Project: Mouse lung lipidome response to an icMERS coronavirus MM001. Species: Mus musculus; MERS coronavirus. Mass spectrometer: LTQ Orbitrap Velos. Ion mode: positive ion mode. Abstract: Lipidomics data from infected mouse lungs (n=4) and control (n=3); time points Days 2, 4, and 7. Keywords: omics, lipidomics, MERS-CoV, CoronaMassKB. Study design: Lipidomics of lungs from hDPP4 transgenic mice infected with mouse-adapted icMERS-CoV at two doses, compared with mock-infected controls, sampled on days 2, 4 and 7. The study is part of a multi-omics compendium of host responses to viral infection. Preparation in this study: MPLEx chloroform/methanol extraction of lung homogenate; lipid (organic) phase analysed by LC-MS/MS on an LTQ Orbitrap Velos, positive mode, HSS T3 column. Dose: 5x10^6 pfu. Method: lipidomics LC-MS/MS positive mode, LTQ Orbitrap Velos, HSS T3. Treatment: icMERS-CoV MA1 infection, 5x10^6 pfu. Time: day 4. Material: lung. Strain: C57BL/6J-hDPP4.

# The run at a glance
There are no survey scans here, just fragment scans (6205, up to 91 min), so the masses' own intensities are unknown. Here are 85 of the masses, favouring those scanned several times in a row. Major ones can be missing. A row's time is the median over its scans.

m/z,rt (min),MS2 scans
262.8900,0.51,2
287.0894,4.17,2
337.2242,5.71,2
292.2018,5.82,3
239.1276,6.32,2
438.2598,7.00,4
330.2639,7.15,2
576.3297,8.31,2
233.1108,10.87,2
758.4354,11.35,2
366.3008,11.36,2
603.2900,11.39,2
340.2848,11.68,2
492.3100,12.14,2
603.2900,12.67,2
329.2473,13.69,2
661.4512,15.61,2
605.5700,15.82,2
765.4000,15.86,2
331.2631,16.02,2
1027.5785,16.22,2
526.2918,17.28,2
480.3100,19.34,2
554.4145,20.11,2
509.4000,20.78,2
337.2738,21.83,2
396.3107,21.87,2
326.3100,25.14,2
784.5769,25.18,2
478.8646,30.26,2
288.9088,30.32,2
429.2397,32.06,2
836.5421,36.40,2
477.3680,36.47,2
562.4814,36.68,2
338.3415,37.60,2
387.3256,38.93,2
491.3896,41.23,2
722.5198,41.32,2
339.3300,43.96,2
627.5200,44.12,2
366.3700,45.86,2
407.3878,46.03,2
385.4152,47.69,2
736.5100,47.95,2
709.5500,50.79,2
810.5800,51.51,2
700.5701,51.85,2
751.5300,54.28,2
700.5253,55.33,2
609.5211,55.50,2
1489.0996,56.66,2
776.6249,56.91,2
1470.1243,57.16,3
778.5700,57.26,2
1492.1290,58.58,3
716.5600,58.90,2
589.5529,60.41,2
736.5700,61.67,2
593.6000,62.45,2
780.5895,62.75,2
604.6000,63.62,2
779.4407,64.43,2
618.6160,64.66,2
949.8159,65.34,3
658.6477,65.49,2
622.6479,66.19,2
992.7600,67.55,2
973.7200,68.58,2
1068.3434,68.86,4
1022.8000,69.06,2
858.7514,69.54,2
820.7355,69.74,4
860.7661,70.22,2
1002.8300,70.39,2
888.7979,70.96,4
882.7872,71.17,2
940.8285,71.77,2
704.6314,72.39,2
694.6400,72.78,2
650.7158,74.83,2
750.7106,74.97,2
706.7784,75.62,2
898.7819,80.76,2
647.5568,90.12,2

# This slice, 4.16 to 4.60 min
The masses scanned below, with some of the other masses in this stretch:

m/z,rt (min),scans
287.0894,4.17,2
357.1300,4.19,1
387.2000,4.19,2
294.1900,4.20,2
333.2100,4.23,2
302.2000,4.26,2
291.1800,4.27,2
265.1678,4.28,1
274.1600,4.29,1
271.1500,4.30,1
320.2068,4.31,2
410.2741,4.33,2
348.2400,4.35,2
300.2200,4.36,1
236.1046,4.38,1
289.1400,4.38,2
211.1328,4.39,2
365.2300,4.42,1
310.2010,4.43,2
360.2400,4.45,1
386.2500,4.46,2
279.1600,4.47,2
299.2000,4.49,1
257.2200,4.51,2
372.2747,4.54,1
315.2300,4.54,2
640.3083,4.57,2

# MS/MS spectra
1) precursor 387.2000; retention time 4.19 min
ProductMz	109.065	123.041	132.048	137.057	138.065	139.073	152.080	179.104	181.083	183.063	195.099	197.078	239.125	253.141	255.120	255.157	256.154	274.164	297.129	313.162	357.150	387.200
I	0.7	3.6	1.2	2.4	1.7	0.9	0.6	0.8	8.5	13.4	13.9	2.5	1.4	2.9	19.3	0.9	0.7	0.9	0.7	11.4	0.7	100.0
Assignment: C17H32NaO8+; most likely C17H32O8 as [M+Na]+. No structure assigned. Confidence 0.86.
Annotated peaks: 387.200 precursor; 313.162 C14H26NaO6+ (loss of C3H6O2); 255.157 C12H24NaO4+ (loss of C5H8O4); 255.120 C11H20NaO5+ (loss of C6H12O3); 253.141 C12H22NaO4+ (loss of C5H10O4); 239.125 C11H20NaO4+ (loss of C6H12O4); 197.078 C8H14NaO4+ (loss of C9H18O4); 195.099 C9H16NaO3+ (loss of C8H16O5); 183.063 C7H12NaO4+; 181.083 C8H14NaO3+; 179.104 C9H16NaO2+; 139.073 C6H12NaO2+; 137.057 C6H10NaO2+; 123.041 C5H8NaO2+

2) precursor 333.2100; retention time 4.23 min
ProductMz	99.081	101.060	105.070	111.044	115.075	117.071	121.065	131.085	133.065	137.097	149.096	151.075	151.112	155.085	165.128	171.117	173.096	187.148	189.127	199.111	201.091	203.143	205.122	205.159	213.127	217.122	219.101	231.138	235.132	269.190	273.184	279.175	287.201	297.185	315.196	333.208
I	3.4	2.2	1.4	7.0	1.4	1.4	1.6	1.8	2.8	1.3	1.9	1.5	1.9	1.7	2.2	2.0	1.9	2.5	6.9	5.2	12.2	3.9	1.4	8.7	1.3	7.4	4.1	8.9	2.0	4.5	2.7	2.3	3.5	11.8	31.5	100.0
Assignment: Small ions: 171.117 C13H15+, 155.085 C12H11+, 131.085 C10H11+.

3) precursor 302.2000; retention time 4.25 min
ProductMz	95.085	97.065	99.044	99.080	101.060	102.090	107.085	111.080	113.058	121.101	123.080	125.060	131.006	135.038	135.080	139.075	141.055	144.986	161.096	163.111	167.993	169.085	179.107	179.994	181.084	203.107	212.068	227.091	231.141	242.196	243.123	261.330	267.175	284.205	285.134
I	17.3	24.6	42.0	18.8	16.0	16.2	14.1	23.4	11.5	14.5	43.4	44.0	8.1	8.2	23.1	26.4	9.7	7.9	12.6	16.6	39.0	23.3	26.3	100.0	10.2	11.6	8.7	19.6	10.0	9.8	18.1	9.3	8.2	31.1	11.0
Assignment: Small ions: 107.085 C8H11+, 95.085 C7H11+.

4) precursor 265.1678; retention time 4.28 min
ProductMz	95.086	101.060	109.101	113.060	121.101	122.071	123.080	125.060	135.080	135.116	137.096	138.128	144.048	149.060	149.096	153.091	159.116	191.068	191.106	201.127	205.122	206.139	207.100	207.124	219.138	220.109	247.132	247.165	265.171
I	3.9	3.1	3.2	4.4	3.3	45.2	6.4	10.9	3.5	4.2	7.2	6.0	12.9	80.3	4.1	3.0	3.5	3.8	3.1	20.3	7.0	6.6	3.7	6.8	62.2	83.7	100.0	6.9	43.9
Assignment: Losses from the precursor: C2H7N to 220.109. Small ions: 138.128 C9H16N+.

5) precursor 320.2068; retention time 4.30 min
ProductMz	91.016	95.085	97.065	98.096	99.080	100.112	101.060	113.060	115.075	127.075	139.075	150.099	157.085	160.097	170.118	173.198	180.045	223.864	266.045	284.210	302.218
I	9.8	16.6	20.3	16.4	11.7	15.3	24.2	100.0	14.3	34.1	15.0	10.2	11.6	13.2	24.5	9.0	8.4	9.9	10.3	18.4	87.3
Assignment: Best ion formula, uncertain: C15H30NO6+. A better scan would help confirm this. Confidence 0.81.
Annotated peaks: 170.118 C9H16NO2+ (loss of C6H14O4); 160.097 C7H14NO3+ (loss of C8H16O3); 157.085 C8H13O3+ (loss of C7H17NO3); 139.075 C8H11O2+; 127.075 C7H11O2+ (loss of C8H19NO4); 115.075 C6H11O2+; 113.060 C6H9O2+; 101.060 C5H9O2+; 99.080 C6H11O+; 97.065 C6H9O+; 95.085 C7H11+

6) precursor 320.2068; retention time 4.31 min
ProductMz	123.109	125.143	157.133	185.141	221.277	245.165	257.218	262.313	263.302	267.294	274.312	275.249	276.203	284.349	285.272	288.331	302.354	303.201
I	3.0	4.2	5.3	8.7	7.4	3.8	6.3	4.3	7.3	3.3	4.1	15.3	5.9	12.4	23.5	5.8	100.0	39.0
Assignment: Best ion formula, uncertain: C15H30NO6+. A better scan would help confirm this. Some main peaks are unassigned, so the spectrum may be mixed.

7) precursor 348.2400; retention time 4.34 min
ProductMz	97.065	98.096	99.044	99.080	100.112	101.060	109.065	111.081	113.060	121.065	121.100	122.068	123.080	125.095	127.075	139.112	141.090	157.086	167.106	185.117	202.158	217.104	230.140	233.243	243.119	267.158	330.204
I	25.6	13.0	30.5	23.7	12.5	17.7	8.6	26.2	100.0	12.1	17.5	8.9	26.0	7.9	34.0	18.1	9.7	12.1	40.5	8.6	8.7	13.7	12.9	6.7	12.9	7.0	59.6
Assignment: Best ion formula, uncertain: C17H34NO6+. A better scan would help confirm this. Confidence 0.56.
Annotated peaks: 267.158 C15H23O4+; 230.140 C11H20NO4+ (loss of C6H14O2); 202.158 C14H20N+; 185.117 C10H17O3+ (loss of C7H17NO3); 167.106 C10H15O2+; 157.086 C8H13O3+ (loss of C9H21NO3); 141.090 C8H13O2+; 139.112 C9H15O+; 127.075 C7H11O2+; 125.095 C8H13O+; 123.080 C8H11O+; 121.100 C9H13+; 121.065 C8H9O+; 113.060 C6H9O2+; 111.081 C7H11O+; 109.065 C7H9O+; 101.060 C5H9O2+; 100.112 C6H14N+; 99.080 C6H11O+; 99.044 C5H7O2+; 98.096 C6H12N+; 97.065 C6H9O+

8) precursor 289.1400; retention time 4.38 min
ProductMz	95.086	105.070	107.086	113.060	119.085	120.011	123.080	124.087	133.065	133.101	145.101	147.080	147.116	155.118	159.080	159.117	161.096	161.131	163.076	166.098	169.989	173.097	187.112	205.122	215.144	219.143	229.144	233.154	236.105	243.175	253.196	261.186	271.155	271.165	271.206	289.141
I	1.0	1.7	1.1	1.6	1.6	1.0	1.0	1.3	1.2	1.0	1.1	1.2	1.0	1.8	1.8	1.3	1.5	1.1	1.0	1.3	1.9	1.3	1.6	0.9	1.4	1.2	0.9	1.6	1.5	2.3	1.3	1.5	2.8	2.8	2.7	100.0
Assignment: Best ion formula, uncertain: C15H22NaO4+. Confidence 0.57.
Annotated peaks: 289.141 precursor; 229.144 C12H21O4+ (loss of C3HNa); 215.144 C15H19O+; 205.122 C13H17O2+ (loss of C2H5NaO2); 187.112 C13H15O+; 173.097 C12H13O+; 166.098 C10H14O2+•; 163.076 C10H11O2+ (loss of C5H11NaO2); 161.096 C11H13O+ (loss of C4H9NaO3); 159.117 C12H15+ (loss of C3H7NaO4); 159.080 C11H11O+; 147.116 C11H15+ (loss of C4H7NaO4); 147.080 C10H11O+ (loss of C5H11NaO3); 145.101 C11H13+ (loss of C4H9NaO4); 133.101 C10H13+ (loss of C5H9NaO4); 133.065 C9H9O+ (loss of C6H13NaO3); 123.080 C8H11O+ (loss of C7H11NaO3); 119.085 C9H11+ (loss of C6H11NaO4); 113.060 C6H9O2+ (loss of C9H13NaO2); 107.086 C8H11+ (loss of C7H11NaO4); 105.070 C8H9+ (loss of C7H13NaO4); 95.086 C7H11+ (loss of C8H11NaO4)

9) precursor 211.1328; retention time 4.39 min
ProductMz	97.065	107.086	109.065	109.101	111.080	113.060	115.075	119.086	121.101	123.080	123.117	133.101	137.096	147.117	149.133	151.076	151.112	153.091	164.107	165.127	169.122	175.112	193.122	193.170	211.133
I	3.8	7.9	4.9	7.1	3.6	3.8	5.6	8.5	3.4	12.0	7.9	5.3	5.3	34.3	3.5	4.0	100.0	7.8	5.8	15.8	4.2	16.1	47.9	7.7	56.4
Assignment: C12H19O3+; most likely C12H18O3 as [M+H]+. No structure assigned. Confidence 0.85.
Annotated peaks: 211.133 precursor; 193.122 C12H17O2+ (loss of H2O); 175.112 C12H15O+ (loss of 2 H2O); 169.122 C10H17O2+ (loss of C2H2O); 165.127 C11H17O+ (loss of CH2O2); 153.091 C9H13O2+ (loss of C3H6O); 151.112 C10H15O+ (loss of C2H4O2); 147.117 C11H15+ (loss of CH2O2 + H2O); 137.096 C9H13O+ (loss of C3H6O2); 133.101 C10H13+ (loss of C2H6O3); 123.117 C9H15+ (loss of C3H4O3); 123.080 C8H11O+ (loss of C4H8O2); 119.086 C9H11+ (loss of C3H8O3); 115.075 C6H11O2+ (loss of C6H8O); 109.101 C8H13+ (loss of C4H6O3); 109.065 C7H9O+ (loss of C5H10O2); 107.086 C8H11+ (loss of C4H8O3)

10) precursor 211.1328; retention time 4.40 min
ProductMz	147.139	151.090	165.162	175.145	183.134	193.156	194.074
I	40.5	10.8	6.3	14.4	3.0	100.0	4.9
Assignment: The ion is C12H19O3+. A better scan would help confirm this. Some main peaks are unassigned, so the spectrum may be mixed.

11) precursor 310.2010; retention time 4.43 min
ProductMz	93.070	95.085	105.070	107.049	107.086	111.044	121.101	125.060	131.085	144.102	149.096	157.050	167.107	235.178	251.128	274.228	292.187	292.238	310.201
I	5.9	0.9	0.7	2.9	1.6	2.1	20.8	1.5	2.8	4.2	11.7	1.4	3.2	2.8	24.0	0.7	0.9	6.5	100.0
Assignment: Best ion formula, uncertain: C17H28NO4+. Confidence 0.75. Class: Fatty Acyls.
Annotated peaks: 310.201 precursor; 251.128 C14H19O4+ (loss of C3H9N); 167.107 C10H15O2+ (loss of C7H13NO2); 157.050 C7H9O4+ (loss of C10H19N); 149.096 C10H13O+ (loss of C7H15NO3); 144.102 C7H14NO2+ (loss of C10H14O2); 131.085 C10H11+ (loss of C7H17NO4); 125.060 C7H9O2+ (loss of C10H19NO2); 121.101 C9H13+ (loss of C8H15NO4); 111.044 C6H7O2+ (loss of C11H21NO2); 107.086 C8H11+; 107.049 C7H7O+; 93.070 C7H9+

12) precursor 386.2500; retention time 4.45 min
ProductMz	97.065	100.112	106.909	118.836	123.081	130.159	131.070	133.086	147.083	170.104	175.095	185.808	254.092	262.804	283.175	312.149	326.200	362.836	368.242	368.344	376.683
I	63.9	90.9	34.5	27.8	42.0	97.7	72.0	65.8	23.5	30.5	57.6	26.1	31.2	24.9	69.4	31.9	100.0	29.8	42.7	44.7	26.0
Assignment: Losses from the precursor: H2O to 368.242. Small ions: 130.159 C8H20N+, 123.081 C8H11O+, 100.112 C6H14N+.

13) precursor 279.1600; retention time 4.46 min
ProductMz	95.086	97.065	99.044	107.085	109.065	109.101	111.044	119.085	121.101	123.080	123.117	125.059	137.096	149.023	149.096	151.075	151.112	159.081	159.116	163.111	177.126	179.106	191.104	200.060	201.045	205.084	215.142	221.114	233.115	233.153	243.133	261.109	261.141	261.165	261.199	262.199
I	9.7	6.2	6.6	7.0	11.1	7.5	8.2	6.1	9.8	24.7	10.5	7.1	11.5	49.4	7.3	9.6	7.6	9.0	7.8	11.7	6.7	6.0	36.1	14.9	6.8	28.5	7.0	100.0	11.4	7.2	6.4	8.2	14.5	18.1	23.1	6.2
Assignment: Small ions: 123.117 C9H15+, 121.101 C9H13+, 119.085 C9H11+, 109.101 C8H13+, 107.085 C8H11+, 95.086 C7H11+.

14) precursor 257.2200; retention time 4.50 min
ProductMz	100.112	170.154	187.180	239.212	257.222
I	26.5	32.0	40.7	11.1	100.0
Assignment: C14H29N2O2+; most likely C14H28N2O2 as [M+H]+. No structure assigned. Confidence 0.99.
Annotated peaks: 257.222 precursor; 239.212 C14H27N2O+ (loss of H2O); 187.180 C10H23N2O+ (loss of C4H6O); 170.154 C10H20NO+ (loss of C4H9NO); 100.112 C6H14N+ (loss of C8H15NO2)

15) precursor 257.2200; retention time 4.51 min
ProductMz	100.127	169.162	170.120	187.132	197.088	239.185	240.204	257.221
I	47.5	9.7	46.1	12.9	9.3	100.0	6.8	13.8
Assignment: The ion is C14H29N2O2+. A better scan would help confirm this. Some main peaks are unassigned, so the spectrum may be mixed.

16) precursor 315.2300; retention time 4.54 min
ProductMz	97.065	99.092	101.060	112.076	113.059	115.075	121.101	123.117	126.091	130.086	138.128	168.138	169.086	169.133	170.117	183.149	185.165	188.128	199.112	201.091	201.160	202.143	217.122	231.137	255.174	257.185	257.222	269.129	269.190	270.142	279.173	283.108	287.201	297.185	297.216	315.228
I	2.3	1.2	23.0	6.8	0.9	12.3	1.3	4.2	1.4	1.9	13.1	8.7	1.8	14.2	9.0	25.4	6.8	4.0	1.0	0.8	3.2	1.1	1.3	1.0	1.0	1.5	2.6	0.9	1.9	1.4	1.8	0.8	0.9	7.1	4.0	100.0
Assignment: C16H31N2O4+; most likely C16H30N2O4 as [M+H]+. No structure assigned. Confidence 0.75.
Annotated peaks: 315.228 precursor; 297.216 C16H29N2O3+ (loss of H2O); 257.222 C14H29N2O2+ (loss of C2H2O2); 257.185 C13H25N2O3+ (loss of C3H6O); 202.143 C10H20NO3+ (loss of C6H11NO); 201.160 C10H21N2O2+ (loss of C6H10O2); 188.128 C9H18NO3+ (loss of C7H13NO); 185.165 C10H21N2O+ (loss of C6H10O3); 183.149 C10H19N2O+ (loss of C6H12O3); 170.117 C9H16NO2+ (loss of C7H15NO2); 169.133 C9H17N2O+ (loss of C7H14O3); 169.086 C9H13O3+ (loss of C7H18N2O); 168.138 C10H18NO+ (loss of C6H13NO3); 138.128 C9H16N+ (loss of C7H15NO4); 130.086 C6H12NO2+ (loss of C10H19NO2); 126.091 C7H12NO+ (loss of C9H19NO3); 123.117 C9H15+ (loss of C7H16N2O4); 121.101 C9H13+ (loss of C7H18N2O4); 115.075 C6H11O2+; 112.076 C6H10NO+; 101.060 C5H9O2+; 99.092 C5H11N2+; 97.065 C6H9O+

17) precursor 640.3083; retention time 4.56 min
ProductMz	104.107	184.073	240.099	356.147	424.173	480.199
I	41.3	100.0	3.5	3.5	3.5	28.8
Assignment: Small ions: 104.107 C5H14NO+. Commonly read as 104.107 (choline), though other structures fit. Tentative formulas, best first: C28H51NO13P+ 0.13.

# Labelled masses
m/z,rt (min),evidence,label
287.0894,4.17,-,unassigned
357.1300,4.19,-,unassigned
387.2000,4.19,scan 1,probably C17H32O8 [M+Na]+
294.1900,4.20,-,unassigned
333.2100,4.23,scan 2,unassigned
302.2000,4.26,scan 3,unassigned
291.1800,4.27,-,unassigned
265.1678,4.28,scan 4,unassigned
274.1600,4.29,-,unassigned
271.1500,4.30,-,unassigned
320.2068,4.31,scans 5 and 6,tentatively C15H30NO6+
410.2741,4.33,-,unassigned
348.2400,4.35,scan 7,tentatively C17H34NO6+
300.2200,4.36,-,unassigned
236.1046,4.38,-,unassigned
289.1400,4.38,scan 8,tentatively C15H22NaO4+
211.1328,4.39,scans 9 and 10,probably C12H18O3 [M+H]+
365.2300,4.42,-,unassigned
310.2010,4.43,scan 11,tentatively C17H28NO4+
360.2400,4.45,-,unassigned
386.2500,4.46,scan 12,unassigned
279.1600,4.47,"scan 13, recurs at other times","unassigned (perhaps background, or a peak's tail)"
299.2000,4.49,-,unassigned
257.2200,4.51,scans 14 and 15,probably C14H28N2O2 [M+H]+
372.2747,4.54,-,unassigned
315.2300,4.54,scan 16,probably C16H30N2O4 [M+H]+
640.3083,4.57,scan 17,unassigned